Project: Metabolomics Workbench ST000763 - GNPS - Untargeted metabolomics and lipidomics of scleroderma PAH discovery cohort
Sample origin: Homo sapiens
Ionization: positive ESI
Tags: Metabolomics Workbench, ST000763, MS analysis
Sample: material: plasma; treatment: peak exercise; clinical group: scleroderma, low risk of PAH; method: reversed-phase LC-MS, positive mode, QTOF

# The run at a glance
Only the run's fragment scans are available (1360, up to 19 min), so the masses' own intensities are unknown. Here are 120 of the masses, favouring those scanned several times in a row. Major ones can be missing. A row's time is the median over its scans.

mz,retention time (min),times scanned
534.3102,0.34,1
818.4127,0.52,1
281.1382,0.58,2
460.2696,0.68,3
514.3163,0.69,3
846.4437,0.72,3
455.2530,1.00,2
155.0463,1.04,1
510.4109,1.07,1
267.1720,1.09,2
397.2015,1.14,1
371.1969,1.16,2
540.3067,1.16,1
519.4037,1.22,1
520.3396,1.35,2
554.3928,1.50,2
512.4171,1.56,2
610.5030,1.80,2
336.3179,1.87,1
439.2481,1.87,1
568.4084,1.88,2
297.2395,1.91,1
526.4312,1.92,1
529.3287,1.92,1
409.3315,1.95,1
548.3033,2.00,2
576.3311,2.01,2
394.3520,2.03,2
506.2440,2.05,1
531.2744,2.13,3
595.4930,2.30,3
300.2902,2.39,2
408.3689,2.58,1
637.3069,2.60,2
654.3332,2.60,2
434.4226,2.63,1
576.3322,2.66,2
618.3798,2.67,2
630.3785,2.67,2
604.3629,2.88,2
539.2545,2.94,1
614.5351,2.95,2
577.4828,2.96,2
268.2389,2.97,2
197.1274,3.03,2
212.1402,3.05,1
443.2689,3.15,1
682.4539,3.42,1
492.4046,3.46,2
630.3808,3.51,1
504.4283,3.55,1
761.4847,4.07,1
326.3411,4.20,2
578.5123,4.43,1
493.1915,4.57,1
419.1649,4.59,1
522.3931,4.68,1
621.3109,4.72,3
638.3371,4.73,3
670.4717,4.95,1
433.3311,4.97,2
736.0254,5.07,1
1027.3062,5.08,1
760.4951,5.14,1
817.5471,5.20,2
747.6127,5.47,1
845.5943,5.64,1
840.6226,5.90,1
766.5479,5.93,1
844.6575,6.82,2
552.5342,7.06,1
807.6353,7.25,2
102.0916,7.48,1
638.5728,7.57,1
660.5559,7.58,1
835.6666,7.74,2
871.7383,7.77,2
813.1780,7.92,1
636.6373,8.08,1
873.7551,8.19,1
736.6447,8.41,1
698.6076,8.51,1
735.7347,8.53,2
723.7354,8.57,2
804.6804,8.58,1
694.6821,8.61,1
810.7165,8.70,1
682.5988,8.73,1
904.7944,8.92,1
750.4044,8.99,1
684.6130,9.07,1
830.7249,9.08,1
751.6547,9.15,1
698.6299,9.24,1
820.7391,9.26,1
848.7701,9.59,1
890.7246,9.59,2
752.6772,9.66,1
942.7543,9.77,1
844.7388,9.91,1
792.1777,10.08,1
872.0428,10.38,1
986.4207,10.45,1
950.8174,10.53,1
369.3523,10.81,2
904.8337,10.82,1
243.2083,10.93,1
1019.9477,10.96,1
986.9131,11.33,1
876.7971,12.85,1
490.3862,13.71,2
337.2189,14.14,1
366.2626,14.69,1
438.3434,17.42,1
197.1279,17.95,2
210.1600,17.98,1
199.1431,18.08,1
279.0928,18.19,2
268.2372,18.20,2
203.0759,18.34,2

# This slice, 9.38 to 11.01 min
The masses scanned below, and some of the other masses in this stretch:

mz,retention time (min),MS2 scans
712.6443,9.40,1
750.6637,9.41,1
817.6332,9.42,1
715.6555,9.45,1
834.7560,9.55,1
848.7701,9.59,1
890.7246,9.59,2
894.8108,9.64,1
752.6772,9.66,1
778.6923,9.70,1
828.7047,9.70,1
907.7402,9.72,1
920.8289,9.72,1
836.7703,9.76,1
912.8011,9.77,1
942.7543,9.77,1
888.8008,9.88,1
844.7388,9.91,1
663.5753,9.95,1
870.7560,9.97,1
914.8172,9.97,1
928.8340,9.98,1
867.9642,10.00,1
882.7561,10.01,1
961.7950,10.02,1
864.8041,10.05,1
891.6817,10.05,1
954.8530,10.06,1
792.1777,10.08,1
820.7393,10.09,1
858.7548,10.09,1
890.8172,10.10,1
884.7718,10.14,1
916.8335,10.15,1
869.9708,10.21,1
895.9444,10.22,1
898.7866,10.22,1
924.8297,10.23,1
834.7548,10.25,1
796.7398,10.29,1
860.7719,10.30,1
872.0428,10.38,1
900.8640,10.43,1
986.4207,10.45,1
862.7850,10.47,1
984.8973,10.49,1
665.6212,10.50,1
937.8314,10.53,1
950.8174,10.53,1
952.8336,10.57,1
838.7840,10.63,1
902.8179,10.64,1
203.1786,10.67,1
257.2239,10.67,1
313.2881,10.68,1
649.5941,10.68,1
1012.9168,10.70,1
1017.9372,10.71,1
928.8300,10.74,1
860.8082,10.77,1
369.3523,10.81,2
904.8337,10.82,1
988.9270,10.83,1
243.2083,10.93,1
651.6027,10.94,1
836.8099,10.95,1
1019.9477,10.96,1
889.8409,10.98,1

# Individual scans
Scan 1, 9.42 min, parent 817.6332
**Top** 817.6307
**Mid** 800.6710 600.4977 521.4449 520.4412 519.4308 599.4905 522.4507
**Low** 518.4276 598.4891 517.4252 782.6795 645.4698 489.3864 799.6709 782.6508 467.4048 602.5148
Ion formula probably C51H86NaO6+. Another ion of the same compound would help confirm this.

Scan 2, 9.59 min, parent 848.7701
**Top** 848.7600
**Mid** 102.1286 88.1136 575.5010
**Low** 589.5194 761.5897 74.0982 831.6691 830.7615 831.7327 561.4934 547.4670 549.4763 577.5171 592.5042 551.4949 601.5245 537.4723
Ion formula probably C53H102NO6+.
Peaks: m/z 575.5010 C37H67O4+; m/z 577.5171 C37H69O4+; m/z 589.5194 C38H69O4+; m/z 830.7615 C53H100NO5+

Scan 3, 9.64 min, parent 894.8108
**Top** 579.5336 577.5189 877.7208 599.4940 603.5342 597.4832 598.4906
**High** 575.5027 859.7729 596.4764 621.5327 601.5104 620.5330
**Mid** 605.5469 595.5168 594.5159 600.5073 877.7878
Ion formula C55H108NO7+; adduct and structure open. This scan alone may not settle the call.

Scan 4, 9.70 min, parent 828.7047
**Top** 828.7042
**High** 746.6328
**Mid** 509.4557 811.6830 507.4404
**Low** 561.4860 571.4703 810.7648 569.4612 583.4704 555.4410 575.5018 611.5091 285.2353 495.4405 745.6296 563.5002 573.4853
Ion formula probably C52H94NO6+.
Peaks: m/z 495.4405 C31H59O4+; m/z 507.4404 C32H59O4+; m/z 509.4557 C32H61O4+; m/z 555.4410 C36H59O4+; m/z 561.4860 C36H65O4+; m/z 571.4703 C37H63O4+; m/z 573.4853 C37H65O4+; m/z 575.5018 C37H67O4+; m/z 583.4704 C38H63O4+; m/z 746.6328 C46H84NO6+; m/z 811.6830 C52H91O6+; m/z 828.7042 C52H94NO6+ (precursor)

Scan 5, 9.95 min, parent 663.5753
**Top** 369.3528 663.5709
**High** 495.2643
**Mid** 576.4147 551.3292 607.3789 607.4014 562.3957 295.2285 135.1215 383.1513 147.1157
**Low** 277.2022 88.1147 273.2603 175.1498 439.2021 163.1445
Ion formula probably C45H75O3+. The call may need more than this one scan.
Peaks: m/z 295.2285 C18H31O3+; m/z 369.3528 C27H45+; m/z 663.5709 C45H75O3+ (precursor)

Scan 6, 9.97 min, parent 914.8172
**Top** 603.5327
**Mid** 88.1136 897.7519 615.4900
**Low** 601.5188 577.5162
Ion formula probably C58H108NO6+.
Peaks: m/z 601.5188 C39H69O4+; m/z 603.5327 C39H71O4+

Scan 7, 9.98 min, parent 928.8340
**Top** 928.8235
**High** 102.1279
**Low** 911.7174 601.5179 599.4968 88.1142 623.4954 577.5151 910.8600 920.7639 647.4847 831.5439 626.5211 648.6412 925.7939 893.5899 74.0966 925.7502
Ion formula probably C59H110NO6+. Likely class: Glycerolipids. This scan alone may not settle the call.
Peaks: m/z 601.5179 C39H69O4+; m/z 928.8235 C59H110NO6+ (precursor)

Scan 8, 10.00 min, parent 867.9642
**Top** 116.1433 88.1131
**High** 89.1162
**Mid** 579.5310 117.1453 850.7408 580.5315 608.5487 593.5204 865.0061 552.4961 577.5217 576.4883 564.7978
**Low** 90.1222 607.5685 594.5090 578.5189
Fragments with one fitting formula: 116.1433 C7H18N+, 88.1131 C5H14N+.

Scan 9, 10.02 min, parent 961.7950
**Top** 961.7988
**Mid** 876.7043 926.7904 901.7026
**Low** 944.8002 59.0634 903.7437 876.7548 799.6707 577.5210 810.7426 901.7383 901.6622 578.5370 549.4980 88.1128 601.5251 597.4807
Ion formula probably C61H105N2O6+. Another ion of the same compound would help confirm this.
Peaks: m/z 88.1128 C5H14N+; m/z 549.4980 C34H65N2O3+; m/z 577.5210 C37H69O4+; m/z 799.6707 C53H87N2O3+; m/z 876.7043 C56H94NO6+; m/z 876.7548 C58H100O5+•; m/z 901.7383 C58H97N2O5+; m/z 903.7437 C59H99O6+; m/z 944.8002 C61H104N2O5+•; m/z 961.7988 C61H105N2O6+ (precursor)

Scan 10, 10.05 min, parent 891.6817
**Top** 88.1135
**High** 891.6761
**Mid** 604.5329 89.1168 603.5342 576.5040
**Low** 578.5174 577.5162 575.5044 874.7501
Ion formula C55H96KO6+; adduct and structure open. Another ion of the same compound would help confirm this.

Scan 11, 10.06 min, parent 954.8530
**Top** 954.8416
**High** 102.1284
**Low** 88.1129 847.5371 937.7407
Ion formula probably C61H112NO6+.

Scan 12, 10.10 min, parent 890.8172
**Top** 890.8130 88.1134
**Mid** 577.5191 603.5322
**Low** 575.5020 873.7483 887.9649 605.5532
Ion formula C56H108NO6+; adduct and structure open. This scan alone may not settle the call.

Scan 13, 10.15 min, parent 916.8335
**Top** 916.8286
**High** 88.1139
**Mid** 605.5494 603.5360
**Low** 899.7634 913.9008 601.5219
Ion formula C58H110NO6+; adduct and structure open. This scan alone may not settle the call.

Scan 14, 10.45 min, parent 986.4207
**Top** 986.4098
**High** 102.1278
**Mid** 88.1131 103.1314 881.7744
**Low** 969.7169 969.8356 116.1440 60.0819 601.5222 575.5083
Fragments with one fitting formula: 116.1440 C7H18N+, 102.1278 C6H16N+.

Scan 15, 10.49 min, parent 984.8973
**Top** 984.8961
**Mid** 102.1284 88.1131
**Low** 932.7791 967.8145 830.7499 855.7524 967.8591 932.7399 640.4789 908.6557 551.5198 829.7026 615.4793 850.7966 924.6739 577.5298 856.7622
Ion formula probably C63H118NO6+.
Peaks: m/z 551.5198 C39H67O+; m/z 984.8961 C63H118NO6+ (precursor)

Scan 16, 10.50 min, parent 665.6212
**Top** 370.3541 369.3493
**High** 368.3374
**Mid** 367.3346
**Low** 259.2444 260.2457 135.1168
Candidate ion formulas, none certain: C41H81N2O4+ 0.57.

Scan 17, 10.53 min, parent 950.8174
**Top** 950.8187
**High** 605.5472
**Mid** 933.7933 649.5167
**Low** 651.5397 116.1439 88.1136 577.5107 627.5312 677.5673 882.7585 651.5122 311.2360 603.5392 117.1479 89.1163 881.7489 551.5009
Ion formula C61H108NO6+; adduct and structure open.

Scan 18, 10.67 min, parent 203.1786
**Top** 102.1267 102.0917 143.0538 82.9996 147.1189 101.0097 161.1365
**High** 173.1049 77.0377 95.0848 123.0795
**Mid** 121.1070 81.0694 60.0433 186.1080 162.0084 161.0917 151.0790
Possibly a dimer of the ion at 102.0917. Fragments with one fitting formula: 95.0848 C7H11+, 81.0694 C6H9+.

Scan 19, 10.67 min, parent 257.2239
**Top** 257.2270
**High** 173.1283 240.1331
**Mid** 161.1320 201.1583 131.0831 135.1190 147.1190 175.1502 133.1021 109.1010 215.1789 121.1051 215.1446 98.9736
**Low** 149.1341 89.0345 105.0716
Fragments with one fitting formula: 161.1320 C12H17+, 109.1010 C8H13+.

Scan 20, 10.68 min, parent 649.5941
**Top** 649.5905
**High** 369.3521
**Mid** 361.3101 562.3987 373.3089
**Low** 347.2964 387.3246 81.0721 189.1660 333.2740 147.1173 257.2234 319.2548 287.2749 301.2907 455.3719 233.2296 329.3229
Tentatively the lipid CE 18:2 (C45H76O2, [M+H]+).
Peaks: m/z 147.1173 C11H15+; m/z 287.2749 C21H35+; m/z 301.2907 C22H37+; m/z 347.2964 C23H39O2+; m/z 361.3101 C24H41O2+; m/z 369.3521 C27H45+; m/z 373.3089 C25H41O2+; m/z 387.3246 C26H43O2+; m/z 649.5905 C45H77O2+ (precursor)

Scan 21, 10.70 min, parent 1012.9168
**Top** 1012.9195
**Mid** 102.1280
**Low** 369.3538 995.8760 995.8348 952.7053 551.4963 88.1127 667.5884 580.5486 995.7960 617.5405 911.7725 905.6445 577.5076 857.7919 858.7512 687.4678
Ion formula probably C65H120NO6+. The selected precursor is its M+2 isotope peak.

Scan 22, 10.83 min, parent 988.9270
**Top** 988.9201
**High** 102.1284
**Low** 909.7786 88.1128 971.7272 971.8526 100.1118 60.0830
Fragments with one fitting formula: 102.1284 C6H16N+, 88.1128 C5H14N+.

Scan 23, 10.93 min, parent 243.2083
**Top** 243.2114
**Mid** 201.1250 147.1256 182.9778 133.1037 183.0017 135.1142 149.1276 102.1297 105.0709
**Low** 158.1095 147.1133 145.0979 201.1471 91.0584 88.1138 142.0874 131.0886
No confident match or formula.

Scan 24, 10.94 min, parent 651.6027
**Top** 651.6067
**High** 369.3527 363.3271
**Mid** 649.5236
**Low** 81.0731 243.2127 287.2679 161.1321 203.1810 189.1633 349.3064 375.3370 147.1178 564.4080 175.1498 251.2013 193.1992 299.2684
Fragments with one fitting formula: 161.1321 C12H17+, 147.1178 C11H15+. Candidate ion formulas, none certain: C40H79N2O4+ 0.15.

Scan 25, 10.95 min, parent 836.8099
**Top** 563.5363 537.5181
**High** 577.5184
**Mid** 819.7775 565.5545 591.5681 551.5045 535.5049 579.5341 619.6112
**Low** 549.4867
Ion formula C53H106NO5+; adduct and structure open. This scan alone may not settle the call.

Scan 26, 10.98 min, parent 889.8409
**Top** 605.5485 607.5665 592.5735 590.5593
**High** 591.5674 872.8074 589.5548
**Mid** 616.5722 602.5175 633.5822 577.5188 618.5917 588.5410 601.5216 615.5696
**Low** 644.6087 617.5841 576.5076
Ion formula probably C57H110NO5+. The selected precursor is its M+1 isotope peak.

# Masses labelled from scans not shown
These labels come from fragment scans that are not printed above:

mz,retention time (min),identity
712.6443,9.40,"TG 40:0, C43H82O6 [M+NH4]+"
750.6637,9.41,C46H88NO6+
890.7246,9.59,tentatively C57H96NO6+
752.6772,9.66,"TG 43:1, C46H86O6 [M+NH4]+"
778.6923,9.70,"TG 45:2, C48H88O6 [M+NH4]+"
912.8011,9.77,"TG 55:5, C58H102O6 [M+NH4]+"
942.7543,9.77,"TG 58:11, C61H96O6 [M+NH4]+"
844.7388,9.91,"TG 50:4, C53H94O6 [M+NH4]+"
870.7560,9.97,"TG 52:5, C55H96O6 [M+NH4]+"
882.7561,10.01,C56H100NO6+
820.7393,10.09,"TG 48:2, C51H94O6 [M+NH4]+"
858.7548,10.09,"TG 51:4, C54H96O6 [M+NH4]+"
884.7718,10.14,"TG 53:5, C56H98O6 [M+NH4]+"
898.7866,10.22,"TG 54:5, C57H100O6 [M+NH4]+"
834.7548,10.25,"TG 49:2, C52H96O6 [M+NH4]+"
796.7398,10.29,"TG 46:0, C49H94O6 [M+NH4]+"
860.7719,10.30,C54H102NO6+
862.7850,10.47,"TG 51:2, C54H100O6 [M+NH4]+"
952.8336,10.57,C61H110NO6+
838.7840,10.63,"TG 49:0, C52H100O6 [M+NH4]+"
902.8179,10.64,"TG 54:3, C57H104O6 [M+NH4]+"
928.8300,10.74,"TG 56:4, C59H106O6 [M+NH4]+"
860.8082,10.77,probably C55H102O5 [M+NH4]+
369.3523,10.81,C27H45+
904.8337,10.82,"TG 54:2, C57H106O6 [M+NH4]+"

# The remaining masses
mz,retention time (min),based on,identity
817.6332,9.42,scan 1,tentatively C51H86NaO6+
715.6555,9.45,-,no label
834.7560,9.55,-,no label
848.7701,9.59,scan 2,tentatively C53H102NO6+
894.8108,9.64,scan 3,probably C55H108NO7+
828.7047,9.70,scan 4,tentatively C52H94NO6+
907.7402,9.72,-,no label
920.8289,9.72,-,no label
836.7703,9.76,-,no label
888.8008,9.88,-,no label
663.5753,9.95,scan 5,tentatively C45H75O3+
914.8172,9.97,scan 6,tentatively C58H108NO6+
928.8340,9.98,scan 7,tentatively C59H110NO6+
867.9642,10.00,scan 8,no label
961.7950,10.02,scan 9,tentatively C61H105N2O6+
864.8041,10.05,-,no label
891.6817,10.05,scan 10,probably C55H96KO6+
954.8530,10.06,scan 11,tentatively C61H112NO6+
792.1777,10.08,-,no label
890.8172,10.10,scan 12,probably C56H108NO6+
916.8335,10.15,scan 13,probably C58H110NO6+
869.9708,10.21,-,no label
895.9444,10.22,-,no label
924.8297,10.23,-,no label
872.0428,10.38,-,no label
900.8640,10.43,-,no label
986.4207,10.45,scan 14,no label
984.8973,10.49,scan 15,tentatively C63H118NO6+
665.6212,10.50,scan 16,no label
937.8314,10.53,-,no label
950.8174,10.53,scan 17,probably C61H108NO6+
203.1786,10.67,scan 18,no label
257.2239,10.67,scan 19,no label
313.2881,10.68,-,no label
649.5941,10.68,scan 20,"tentatively CE 18:2, C45H76O2 [M+H]+"
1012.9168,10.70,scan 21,perhaps an isotope peak of C65H120NO6+
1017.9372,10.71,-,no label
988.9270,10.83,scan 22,no label
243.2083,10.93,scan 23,no label
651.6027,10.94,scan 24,no label
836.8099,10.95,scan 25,probably C53H106NO5+
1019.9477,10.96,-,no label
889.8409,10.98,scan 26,perhaps an isotope peak of C57H110NO5+